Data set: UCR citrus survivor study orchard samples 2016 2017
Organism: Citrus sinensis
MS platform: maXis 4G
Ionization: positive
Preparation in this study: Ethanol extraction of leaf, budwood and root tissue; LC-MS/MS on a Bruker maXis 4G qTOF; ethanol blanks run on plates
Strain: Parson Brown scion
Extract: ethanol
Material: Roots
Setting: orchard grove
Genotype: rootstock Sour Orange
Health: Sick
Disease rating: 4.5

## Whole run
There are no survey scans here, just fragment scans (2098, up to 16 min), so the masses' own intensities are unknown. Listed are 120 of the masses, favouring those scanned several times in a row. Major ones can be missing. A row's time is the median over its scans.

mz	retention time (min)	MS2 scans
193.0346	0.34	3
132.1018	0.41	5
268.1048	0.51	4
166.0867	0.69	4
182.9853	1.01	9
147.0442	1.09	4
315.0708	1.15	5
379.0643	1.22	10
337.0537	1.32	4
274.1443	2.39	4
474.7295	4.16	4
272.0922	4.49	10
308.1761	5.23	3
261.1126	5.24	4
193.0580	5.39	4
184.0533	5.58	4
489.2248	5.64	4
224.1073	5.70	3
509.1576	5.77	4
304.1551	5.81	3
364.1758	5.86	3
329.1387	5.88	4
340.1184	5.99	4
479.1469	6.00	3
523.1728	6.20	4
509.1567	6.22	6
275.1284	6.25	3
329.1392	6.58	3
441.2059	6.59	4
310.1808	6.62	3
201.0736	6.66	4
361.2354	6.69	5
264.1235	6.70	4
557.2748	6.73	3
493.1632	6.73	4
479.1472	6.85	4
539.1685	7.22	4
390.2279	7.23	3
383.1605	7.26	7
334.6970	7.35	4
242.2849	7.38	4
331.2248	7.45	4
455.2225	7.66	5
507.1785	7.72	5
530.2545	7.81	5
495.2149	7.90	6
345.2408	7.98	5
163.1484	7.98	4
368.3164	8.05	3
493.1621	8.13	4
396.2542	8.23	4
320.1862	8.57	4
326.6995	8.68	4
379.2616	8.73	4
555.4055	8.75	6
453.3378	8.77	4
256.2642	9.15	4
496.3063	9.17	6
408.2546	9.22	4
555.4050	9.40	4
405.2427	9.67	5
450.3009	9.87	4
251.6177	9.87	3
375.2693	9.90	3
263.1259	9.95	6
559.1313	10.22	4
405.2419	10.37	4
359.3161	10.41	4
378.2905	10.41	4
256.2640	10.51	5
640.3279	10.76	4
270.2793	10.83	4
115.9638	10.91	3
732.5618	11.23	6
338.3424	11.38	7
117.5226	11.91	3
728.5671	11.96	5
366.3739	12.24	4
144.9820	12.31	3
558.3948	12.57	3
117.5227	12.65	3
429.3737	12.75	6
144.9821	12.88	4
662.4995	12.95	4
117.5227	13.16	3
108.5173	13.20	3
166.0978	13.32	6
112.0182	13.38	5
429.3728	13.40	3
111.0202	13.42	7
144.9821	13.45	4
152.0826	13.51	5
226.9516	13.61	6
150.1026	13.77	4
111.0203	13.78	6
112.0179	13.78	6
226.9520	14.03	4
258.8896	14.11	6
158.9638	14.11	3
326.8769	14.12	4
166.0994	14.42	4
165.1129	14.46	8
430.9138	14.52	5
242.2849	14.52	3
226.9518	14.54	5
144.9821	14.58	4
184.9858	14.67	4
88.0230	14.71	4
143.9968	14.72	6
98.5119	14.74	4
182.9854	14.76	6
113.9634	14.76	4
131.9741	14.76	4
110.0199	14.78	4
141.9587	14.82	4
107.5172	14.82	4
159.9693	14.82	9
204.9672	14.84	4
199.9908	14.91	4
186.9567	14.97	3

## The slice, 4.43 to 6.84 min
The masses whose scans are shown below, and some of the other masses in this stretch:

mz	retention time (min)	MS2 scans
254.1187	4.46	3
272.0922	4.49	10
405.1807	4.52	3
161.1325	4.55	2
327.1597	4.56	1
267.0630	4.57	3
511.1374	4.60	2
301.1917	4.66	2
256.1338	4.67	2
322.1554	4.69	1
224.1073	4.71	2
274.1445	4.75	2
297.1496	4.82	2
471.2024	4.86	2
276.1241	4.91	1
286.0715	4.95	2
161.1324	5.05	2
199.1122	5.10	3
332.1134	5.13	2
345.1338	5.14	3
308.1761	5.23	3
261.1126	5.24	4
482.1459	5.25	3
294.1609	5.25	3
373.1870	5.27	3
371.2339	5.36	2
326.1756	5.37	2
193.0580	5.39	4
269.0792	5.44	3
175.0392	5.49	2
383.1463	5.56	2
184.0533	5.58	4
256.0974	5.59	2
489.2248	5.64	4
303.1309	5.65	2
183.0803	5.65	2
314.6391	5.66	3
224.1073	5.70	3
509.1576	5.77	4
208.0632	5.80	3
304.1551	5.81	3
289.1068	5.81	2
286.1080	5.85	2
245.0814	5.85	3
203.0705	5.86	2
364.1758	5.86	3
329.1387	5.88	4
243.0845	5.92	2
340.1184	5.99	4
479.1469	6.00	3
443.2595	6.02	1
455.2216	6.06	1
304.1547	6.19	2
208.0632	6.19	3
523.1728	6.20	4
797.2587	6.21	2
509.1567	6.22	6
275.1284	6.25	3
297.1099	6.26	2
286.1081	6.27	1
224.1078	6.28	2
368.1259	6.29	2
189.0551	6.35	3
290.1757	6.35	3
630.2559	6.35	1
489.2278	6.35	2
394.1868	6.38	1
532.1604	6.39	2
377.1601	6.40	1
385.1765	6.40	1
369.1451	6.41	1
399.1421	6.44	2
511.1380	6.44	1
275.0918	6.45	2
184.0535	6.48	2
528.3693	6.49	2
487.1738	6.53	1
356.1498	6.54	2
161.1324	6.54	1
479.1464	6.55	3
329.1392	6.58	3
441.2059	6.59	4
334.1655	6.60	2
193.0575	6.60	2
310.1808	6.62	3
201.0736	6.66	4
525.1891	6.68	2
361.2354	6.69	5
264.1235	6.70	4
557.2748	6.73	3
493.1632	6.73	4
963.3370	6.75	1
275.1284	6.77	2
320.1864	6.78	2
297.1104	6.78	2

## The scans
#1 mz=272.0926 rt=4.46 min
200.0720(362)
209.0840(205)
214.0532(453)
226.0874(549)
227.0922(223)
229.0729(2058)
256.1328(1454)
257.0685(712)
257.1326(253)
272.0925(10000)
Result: Ion C15H14NO4+, likely [M+H]+ of C15H13NO4; structure open. Estimated probability 0.92.
Fragment ions: 200.0720: C12H10NO2+; 226.0874: C14H12NO2+; 272.0925: C15H14NO4+ precursor
Ranked candidates for C15H13NO4 [M+H]+: Pummeline, COc1cc(O)c2c(=O)c3ccc(O)cc3n(C)c2c1: 6%; 1-hydroxy-3,7-dimethoxy-10H-acridin-9-one, COc1cc(O)c2c(=O)c3cc(OC)ccc3[nH]c2c1: 4%; something else: 90%

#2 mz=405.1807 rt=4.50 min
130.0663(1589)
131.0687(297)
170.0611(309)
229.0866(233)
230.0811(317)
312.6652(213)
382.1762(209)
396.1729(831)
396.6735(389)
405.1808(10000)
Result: Tentative composition C24H25N2O4+. Estimated probability 0.56.
Fragment ions: 130.0663: C9H8N+; 170.0611: C11H8NO+; 229.0866: C14H13O3+; 230.0811: C13H12NO3+; 405.1808: C24H25N2O4+ precursor

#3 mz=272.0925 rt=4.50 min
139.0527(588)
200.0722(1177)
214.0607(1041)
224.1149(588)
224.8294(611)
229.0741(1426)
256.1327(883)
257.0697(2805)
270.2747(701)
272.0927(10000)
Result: The ion is C15H14NO4+. A better scan would help confirm this.

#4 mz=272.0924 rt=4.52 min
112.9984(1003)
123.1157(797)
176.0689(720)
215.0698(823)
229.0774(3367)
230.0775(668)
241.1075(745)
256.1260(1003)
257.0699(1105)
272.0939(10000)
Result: The ion is C15H14NO4+. A better scan would help confirm this.

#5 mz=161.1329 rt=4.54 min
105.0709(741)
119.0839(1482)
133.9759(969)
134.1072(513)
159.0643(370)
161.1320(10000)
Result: The ion is C12H17+. Estimated probability 0.93.
Fragment ions: 105.0709: C8H9+; 119.0839: C9H11+; 161.1320: C12H17+ precursor

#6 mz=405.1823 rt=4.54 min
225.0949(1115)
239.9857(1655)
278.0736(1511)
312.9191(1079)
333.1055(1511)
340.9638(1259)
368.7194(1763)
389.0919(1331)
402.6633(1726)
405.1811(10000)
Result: Tentative composition C24H25N2O4+. A better scan would help confirm this. Some main peaks are unassigned, so the spectrum may be mixed.

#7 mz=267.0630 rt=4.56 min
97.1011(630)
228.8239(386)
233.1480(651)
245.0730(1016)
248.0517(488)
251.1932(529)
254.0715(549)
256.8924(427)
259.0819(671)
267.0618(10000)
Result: The ion is C14H12NaO4+. This ion alone may not settle the call.

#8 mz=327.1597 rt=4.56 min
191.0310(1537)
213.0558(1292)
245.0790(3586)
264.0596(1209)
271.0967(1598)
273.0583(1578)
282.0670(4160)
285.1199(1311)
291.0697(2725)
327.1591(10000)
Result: The ion is C20H23O4+. A better scan would help confirm this. Some main peaks are unassigned, so the spectrum may be mixed.

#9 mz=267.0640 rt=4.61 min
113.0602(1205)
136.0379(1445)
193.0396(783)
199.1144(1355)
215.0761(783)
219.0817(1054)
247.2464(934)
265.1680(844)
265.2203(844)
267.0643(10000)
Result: Tentative composition C14H12NaO4+. This ion alone may not settle the call.

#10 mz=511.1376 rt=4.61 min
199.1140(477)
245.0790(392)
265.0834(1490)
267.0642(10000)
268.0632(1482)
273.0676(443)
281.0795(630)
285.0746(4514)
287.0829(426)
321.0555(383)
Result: Ranked ion formulas (unconfirmed): C22H27N2O10S+ 0.09. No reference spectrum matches.

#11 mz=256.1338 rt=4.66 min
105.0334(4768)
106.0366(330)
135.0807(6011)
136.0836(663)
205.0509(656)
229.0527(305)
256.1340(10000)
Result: The ion is C16H18NO2+. Estimated probability 1.00. Likely class: Benzene and substituted derivatives.
Fragment ions: 105.0334: C7H5O+; 135.0807: C9H11O+; 256.1340: C16H18NO2+ precursor

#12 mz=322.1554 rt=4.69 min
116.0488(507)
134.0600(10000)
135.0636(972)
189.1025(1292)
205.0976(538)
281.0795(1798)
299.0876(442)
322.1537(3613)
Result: Ion C19H20N3O2+, likely [M+H]+ of C19H19N3O2; structure open. Estimated probability 0.95.
Fragment ions: 116.0488: C8H6N+; 134.0600: C8H8NO+; 189.1025: C11H13N2O+; 205.0976: C11H13N2O2+; 322.1537: C19H20N3O2+ precursor
Ranked candidates for C19H19N3O2 [M+H]+: CNc1ccccc1C(=O)N1CCOC(c2cccc(C#N)c2)C1 (in silico): 13%; something else: 87%

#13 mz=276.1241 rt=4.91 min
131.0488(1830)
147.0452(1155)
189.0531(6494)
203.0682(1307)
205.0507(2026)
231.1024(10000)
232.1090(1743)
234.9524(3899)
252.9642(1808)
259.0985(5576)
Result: The ion is C15H18NO4+. Estimated probability 0.92. Likely class: Coumarins and derivatives.
Fragment ions: 131.0488: C9H7O+; 147.0452: C9H7O2+; 189.0531: C11H9O3+; 203.0682: C12H11O3+; 205.0507: C11H9O4+; 231.1024: C14H15O3+

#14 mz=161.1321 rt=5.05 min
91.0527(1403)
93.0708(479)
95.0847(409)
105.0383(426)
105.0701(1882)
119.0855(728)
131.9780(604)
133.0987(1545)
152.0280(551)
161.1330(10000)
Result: The ion is C12H17+. Estimated probability 0.99.
Fragment ions: 91.0527: C7H7+; 93.0708: C7H9+; 95.0847: C7H11+; 105.0701: C8H9+; 119.0855: C9H11+; 161.1330: C12H17+ precursor

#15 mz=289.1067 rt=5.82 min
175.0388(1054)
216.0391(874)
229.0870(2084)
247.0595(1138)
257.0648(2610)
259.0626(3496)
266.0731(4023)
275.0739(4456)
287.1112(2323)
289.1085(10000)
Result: Tentative composition C16H17O5+. A better scan would help confirm this.

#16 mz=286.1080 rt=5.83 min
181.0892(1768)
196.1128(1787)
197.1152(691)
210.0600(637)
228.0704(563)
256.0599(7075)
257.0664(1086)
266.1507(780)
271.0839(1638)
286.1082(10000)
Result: Ion C16H16NO4+, likely [M+H]+ of C16H15NO4; structure open. Estimated probability 0.79. Likely class: Quinolines and derivatives.
Fragment ions: 196.1128: C14H14N+; 256.0599: C14H10NO4+; 286.1082: C16H16NO4+ precursor

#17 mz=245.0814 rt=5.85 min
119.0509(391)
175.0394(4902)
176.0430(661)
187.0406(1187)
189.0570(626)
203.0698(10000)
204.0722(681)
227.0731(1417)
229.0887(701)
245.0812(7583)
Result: The ion is C14H13O4+. A better scan would help confirm this. Estimated probability 0.97.
Fragment ions: 175.0394: C10H7O3+; 203.0698: C12H11O3+; 245.0812: C14H13O4+ precursor
Ranked candidates: Apiumetin, C=C(C)C1Cc2cc3ccc(=O)oc3c(O)c2O1 as [M+H]+: 12%; C=C(C)C1Cc2c(c(O)cc3ccc(=O)oc23)O1 as [M+H]+: 8%; Norbraylin, CC1(C)C=Cc2c(c(O)cc3ccc(=O)oc23)O1 as [M+H]+: 6%; Khellactone, CC1(C)Oc2ccc3ccc(=O)oc3c2C(O)C1O as [M+H-H2O]+: 6%; something else: 68%

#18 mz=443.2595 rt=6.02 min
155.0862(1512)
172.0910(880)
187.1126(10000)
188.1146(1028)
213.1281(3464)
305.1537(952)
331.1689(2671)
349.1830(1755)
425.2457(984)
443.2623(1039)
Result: Fragments with one fitting formula: 155.0862 C12H11+. Ranked ion formulas (unconfirmed): C22H39N2O5S+ 0.15. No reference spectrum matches.

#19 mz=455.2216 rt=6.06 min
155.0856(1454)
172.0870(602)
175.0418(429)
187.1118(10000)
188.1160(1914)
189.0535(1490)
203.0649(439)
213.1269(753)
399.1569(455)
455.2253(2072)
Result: Fragments with one fitting formula: 155.0856 C12H11+. Ranked ion formulas (unconfirmed): C22H35N2O6S+ 0.11. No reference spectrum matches.

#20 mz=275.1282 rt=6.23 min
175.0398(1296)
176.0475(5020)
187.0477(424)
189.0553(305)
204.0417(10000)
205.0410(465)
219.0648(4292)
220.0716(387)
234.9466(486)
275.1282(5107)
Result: Tentative: O-Methylcedrelopsin (C16H18O4, [M+H]+), c1(OC)cc2ccc(=O)oc2c(CC=C(C)C)c1OC, or a close isomer. Compound class: Coumarins and derivatives.
Fragment ions: 175.0398: C10H7O3+; 189.0553: C11H9O3+; 219.0648: C12H11O4+; 275.1282: C16H19O4+ precursor

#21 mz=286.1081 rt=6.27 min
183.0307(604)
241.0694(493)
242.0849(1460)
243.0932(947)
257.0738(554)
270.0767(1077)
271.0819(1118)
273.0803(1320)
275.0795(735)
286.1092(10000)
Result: The ion is C16H16NO4+. A better scan would help confirm this.

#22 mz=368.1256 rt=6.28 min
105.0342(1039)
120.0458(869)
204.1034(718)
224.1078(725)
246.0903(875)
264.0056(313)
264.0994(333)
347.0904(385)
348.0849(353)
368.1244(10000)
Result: Tentative composition C22H19NNaO3+. This ion alone may not settle the call.

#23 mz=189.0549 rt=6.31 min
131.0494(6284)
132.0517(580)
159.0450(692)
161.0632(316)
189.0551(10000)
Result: The ion is C11H9O3+. Estimated probability 1.00.
Fragment ions: 131.0494: C9H7O+; 159.0450: C10H7O2+; 189.0551: C11H9O3+ precursor
Ranked candidates for C11H10O4 [M+H-H2O]+: 8-(hydroxymethyl)-7-methoxy-2H-chromen-2-one, COc1ccc2ccc(=O)oc2c1CO: 11%; something else: 89%

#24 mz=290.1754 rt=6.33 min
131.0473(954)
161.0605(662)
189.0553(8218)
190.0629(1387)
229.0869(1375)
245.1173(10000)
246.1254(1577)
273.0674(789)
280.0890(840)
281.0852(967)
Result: The ion is C17H24NO3+. A better scan would help confirm this. Estimated probability 0.95.
Fragment ions: 161.0605: C10H9O2+; 189.0553: C11H9O3+; 245.1173: C15H17O3+

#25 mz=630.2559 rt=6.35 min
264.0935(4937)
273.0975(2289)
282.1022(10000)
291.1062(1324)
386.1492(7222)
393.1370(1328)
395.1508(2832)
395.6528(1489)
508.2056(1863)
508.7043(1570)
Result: Ranked ion formulas (unconfirmed): C32H40NO12+ 0.09. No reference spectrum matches.

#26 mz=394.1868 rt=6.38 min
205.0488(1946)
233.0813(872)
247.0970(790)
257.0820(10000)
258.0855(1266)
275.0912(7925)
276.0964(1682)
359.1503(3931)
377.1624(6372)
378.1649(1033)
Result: Ion C20H28NO7+, likely [M+NH4]+ of C20H24O7; structure open. Estimated probability 0.97. Likely class: Coumarins and derivatives.
Fragment ions: 205.0488: C11H9O4+; 233.0813: C13H13O4+; 247.0970: C14H15O4+; 275.0912: C15H15O5+; 359.1503: C20H23O6+; 377.1624: C20H25O7+
Ranked candidates for C20H24O7 [M+NH4]+: Grandmarin isovalerate, COc1cc2c(c3oc(=O)ccc13)C(O)C(OC(=O)CC(C)C)C(C)(C)O2: 6%; COc1ccc2ccc(=O)oc2c1C1OC1C(C)(O)COC(=O)CC(C)C: 4%; something else: 90%

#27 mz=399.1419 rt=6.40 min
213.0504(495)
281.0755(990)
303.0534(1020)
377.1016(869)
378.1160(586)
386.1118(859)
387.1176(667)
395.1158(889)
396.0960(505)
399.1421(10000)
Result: Comes out with scan 26, and together they fit one molecule, C20H24O7, as [M+NH4]+ there and [M+Na]+ here. The ion is then C20H24NaO7+.

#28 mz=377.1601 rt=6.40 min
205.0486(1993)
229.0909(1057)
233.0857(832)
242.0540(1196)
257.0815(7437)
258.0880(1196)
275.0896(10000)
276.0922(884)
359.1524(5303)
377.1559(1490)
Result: Elutes with scan 26, and the two masses fit one molecule, C20H24O7, as [M+NH4]+ there and [M+H]+ here. The ion is then C20H25O7+.
Fragment ions: 205.0486: C11H9O4+; 257.0815: C15H13O4+; 275.0896: C15H15O5+; 377.1559: C20H25O7+ precursor

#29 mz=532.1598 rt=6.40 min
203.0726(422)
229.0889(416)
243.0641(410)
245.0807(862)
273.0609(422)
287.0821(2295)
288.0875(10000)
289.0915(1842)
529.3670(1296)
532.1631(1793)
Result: Ion C29H26NO9+, likely [M+H]+ of C29H25NO9; structure open. Estimated probability 0.76.
Fragment ions: 243.0641: C14H11O4+; 245.0807: C14H13O4+; 273.0609: C11H13O8+; 288.0875: C15H14NO5+; 532.1631: C29H26NO9+ precursor
Ranked candidates for C29H25NO9 [M+H]+: COc1cc(O)c2c(=O)c3ccc(O)c(OC4c5c(ccc6ccc(=O)oc56)OC(C)(C)C4O)c3n(C)c2c1: 45%; something else: 55%

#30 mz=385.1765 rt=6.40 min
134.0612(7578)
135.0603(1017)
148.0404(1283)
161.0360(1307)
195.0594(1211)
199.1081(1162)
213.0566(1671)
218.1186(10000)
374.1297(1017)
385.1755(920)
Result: Ion C21H25N2O5+, likely [M+H]+ of C21H24N2O5; structure open. Estimated probability 0.78.
Fragment ions: 134.0612: C8H8NO+; 148.0404: C8H6NO2+; 199.1081: C9H15N2O3+; 218.1186: C13H16NO2+; 385.1755: C21H25N2O5+ precursor

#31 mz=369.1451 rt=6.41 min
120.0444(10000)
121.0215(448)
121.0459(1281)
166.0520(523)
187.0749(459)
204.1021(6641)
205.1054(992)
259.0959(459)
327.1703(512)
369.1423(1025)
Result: Ion C20H21N2O5+, likely [M+H]+ of C20H20N2O5; structure open. Estimated probability 0.74.
Fragment ions: 120.0444: C7H6NO+; 187.0749: C12H11O2+; 204.1021: C12H14NO2+; 259.0959: C15H15O4+; 369.1423: C20H21N2O5+ precursor

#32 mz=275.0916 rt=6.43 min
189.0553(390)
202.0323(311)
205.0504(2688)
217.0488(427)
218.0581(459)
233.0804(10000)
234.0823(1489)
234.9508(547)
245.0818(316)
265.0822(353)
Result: The ion is C15H15O5+. Estimated probability 1.00.
Fragment ions: 205.0504: C11H9O4+; 217.0488: C12H9O4+; 233.0804: C13H13O4+

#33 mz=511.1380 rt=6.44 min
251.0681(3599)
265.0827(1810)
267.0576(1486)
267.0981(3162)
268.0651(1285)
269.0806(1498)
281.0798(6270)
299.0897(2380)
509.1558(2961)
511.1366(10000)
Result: Ion C28H24NaO8+, likely [M+Na]+ of C28H24O8; structure open. This ion alone may not settle the call. Estimated probability 0.79.
Fragment ions: 265.0827: C15H14NaO3+; 267.0981: C15H16NaO3+; 269.0806: C16H13O4+; 511.1366: C28H24NaO8+ precursor

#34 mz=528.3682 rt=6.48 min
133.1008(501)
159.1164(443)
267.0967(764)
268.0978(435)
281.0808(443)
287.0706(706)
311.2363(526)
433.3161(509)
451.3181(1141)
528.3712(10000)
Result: Tentative composition C32H50NO5+.

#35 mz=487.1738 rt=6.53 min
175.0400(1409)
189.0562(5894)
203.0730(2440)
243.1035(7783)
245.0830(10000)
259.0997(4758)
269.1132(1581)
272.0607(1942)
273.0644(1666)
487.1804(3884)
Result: Tentative composition C29H27O7+. This ion alone may not settle the call.

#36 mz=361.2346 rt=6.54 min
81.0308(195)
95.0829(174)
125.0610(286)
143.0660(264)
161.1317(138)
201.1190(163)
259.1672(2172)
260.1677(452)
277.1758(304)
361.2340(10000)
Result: Ion C20H34NaO4+, likely [M+Na]+ of C20H34O4; structure open. Estimated probability 0.78. Likely class: Prenol lipids.
Fragment ions: 81.0308: C3H6NaO+; 161.1317: C12H17+; 277.1758: C15H26NaO3+; 361.2340: C20H34NaO4+ precursor

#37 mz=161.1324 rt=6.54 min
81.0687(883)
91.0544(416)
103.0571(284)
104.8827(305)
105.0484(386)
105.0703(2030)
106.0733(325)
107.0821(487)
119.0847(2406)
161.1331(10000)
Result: The ion is C12H17+. A better scan would help confirm this. Estimated probability 0.97.
Fragment ions: 81.0687: C6H9+; 91.0544: C7H7+; 105.0703: C8H9+; 119.0847: C9H11+; 161.1331: C12H17+ precursor

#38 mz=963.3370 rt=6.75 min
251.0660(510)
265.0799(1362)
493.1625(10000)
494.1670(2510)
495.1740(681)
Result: Ion C58H52NaO12+, likely [2M+Na]+ of C29H26O6; structure open. This ion alone may not settle the call. Estimated probability 0.86.
Fragment ions: 251.0660: C14H12NaO3+

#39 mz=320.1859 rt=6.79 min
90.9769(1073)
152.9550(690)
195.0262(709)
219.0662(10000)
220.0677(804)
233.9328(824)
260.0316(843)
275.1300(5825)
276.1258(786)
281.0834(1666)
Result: Tentative composition C18H26NO4+. Estimated probability 0.62.
Fragment ions: 219.0662: C12H11O4+

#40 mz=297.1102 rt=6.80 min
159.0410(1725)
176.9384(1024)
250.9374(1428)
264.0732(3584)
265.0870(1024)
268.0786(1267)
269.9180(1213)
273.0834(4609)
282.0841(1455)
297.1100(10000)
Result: The ion is C16H18NaO4+. This ion alone may not settle the call.

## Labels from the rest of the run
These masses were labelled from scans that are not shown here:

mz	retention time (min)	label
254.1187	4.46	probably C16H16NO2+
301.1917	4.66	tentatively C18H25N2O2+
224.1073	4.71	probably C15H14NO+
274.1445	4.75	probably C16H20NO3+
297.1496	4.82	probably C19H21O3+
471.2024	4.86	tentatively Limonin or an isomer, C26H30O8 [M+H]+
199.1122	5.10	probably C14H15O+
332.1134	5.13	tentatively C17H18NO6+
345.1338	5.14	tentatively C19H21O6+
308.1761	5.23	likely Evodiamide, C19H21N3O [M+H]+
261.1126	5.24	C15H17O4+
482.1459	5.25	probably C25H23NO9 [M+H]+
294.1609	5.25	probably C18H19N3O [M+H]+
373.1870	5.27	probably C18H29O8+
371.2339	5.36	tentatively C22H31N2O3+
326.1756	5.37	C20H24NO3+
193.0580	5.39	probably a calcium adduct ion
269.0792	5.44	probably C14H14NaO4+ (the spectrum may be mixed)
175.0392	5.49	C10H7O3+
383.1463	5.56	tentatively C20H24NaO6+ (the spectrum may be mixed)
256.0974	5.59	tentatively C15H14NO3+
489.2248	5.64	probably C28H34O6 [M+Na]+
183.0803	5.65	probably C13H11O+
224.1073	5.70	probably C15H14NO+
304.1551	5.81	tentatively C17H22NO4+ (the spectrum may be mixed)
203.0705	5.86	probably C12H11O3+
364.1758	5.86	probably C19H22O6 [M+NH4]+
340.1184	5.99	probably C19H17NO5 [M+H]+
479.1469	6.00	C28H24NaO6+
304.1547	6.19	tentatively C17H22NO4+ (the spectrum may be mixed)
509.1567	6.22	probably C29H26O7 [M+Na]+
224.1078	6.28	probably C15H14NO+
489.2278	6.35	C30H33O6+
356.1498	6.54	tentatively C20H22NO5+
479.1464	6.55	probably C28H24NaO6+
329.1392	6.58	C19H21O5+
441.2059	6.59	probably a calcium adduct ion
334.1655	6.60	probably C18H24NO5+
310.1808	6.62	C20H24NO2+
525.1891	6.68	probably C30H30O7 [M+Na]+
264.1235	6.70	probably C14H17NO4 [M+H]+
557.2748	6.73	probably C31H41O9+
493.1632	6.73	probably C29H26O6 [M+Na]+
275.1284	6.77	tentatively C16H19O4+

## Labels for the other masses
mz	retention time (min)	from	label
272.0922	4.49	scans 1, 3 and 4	probably C15H13NO4 [M+H]+
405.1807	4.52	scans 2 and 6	tentatively C24H25N2O4+
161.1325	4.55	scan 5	C12H17+
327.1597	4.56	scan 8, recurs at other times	probably C20H23O4+ (the spectrum may be mixed) (perhaps background, or a peak's tail)
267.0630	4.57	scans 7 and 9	probably C14H12NaO4+
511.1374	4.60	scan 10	unknown
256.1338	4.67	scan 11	C16H18NO2+
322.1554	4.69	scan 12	probably C19H19N3O2 [M+H]+
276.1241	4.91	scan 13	C15H18NO4+
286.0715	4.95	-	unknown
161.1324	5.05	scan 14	C12H17+
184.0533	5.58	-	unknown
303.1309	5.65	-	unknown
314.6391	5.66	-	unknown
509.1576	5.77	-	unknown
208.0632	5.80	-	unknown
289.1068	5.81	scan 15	tentatively C16H17O5+
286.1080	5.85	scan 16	probably C16H15NO4 [M+H]+
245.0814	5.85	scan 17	probably C14H13O4+
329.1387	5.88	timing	probably [M+H-H2O]+ of the molecule that gives 364.1758 (C19H22O6)
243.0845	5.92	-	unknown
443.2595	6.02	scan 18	unknown
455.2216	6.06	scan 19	unknown
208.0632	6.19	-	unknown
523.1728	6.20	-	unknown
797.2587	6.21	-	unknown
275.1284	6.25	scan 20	tentatively O-Methylcedrelopsin or an isomer, C16H18O4 [M+H]+
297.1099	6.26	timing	probably [M+Na]+ of the molecule that gives 275.1284 (tentatively O-Methylcedrelopsin or an isomer)
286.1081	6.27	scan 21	probably C16H16NO4+
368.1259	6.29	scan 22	tentatively C22H19NNaO3+
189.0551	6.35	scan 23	C11H9O3+
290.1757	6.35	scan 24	probably C17H24NO3+
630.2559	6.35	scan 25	unknown
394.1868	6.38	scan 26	probably C20H24O7 [M+NH4]+
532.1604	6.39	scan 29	probably C29H25NO9 [M+H]+
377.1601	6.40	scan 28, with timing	probably [M+H]+ of the molecule that gives 394.1868 (C20H24O7)
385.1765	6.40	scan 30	probably C21H24N2O5 [M+H]+
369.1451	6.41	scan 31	probably C20H20N2O5 [M+H]+
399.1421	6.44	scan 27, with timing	probably [M+Na]+ of the molecule that gives 394.1868 (C20H24O7)
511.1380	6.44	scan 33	probably C28H24O8 [M+Na]+
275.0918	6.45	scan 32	C15H15O5+
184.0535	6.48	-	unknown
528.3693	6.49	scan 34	tentatively C32H50NO5+
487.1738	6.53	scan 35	tentatively C29H27O7+
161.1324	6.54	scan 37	probably C12H17+
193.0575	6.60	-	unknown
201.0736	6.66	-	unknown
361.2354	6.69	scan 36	probably C20H34O4 [M+Na]+
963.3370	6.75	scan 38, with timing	probably [2M+Na]+ of the molecule that gives 493.1632 (C29H26O6)
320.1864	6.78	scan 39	tentatively C18H26NO4+
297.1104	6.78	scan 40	probably C16H18NaO4+

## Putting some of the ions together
- At 5.86 min, 2 masses probably come from one molecule, C19H22O6: 364.1758 [M+NH4]+ and 329.1387 [M+H-H2O]+.
- At 6.25 min, 2 masses probably come from one molecule, tentatively O-Methylcedrelopsin or an isomer (C16H18O4): 275.1284 [M+H]+ and 297.1099 [M+Na]+.
- At 6.38 min, 3 masses probably come from one molecule, C20H24O7: 394.1868 [M+NH4]+, 377.1601 [M+H]+ and 399.1421 [M+Na]+.
- At 6.73 min, 2 masses probably come from one molecule, C29H26O6: 493.1632 [M+Na]+ and 963.3370 [2M+Na]+.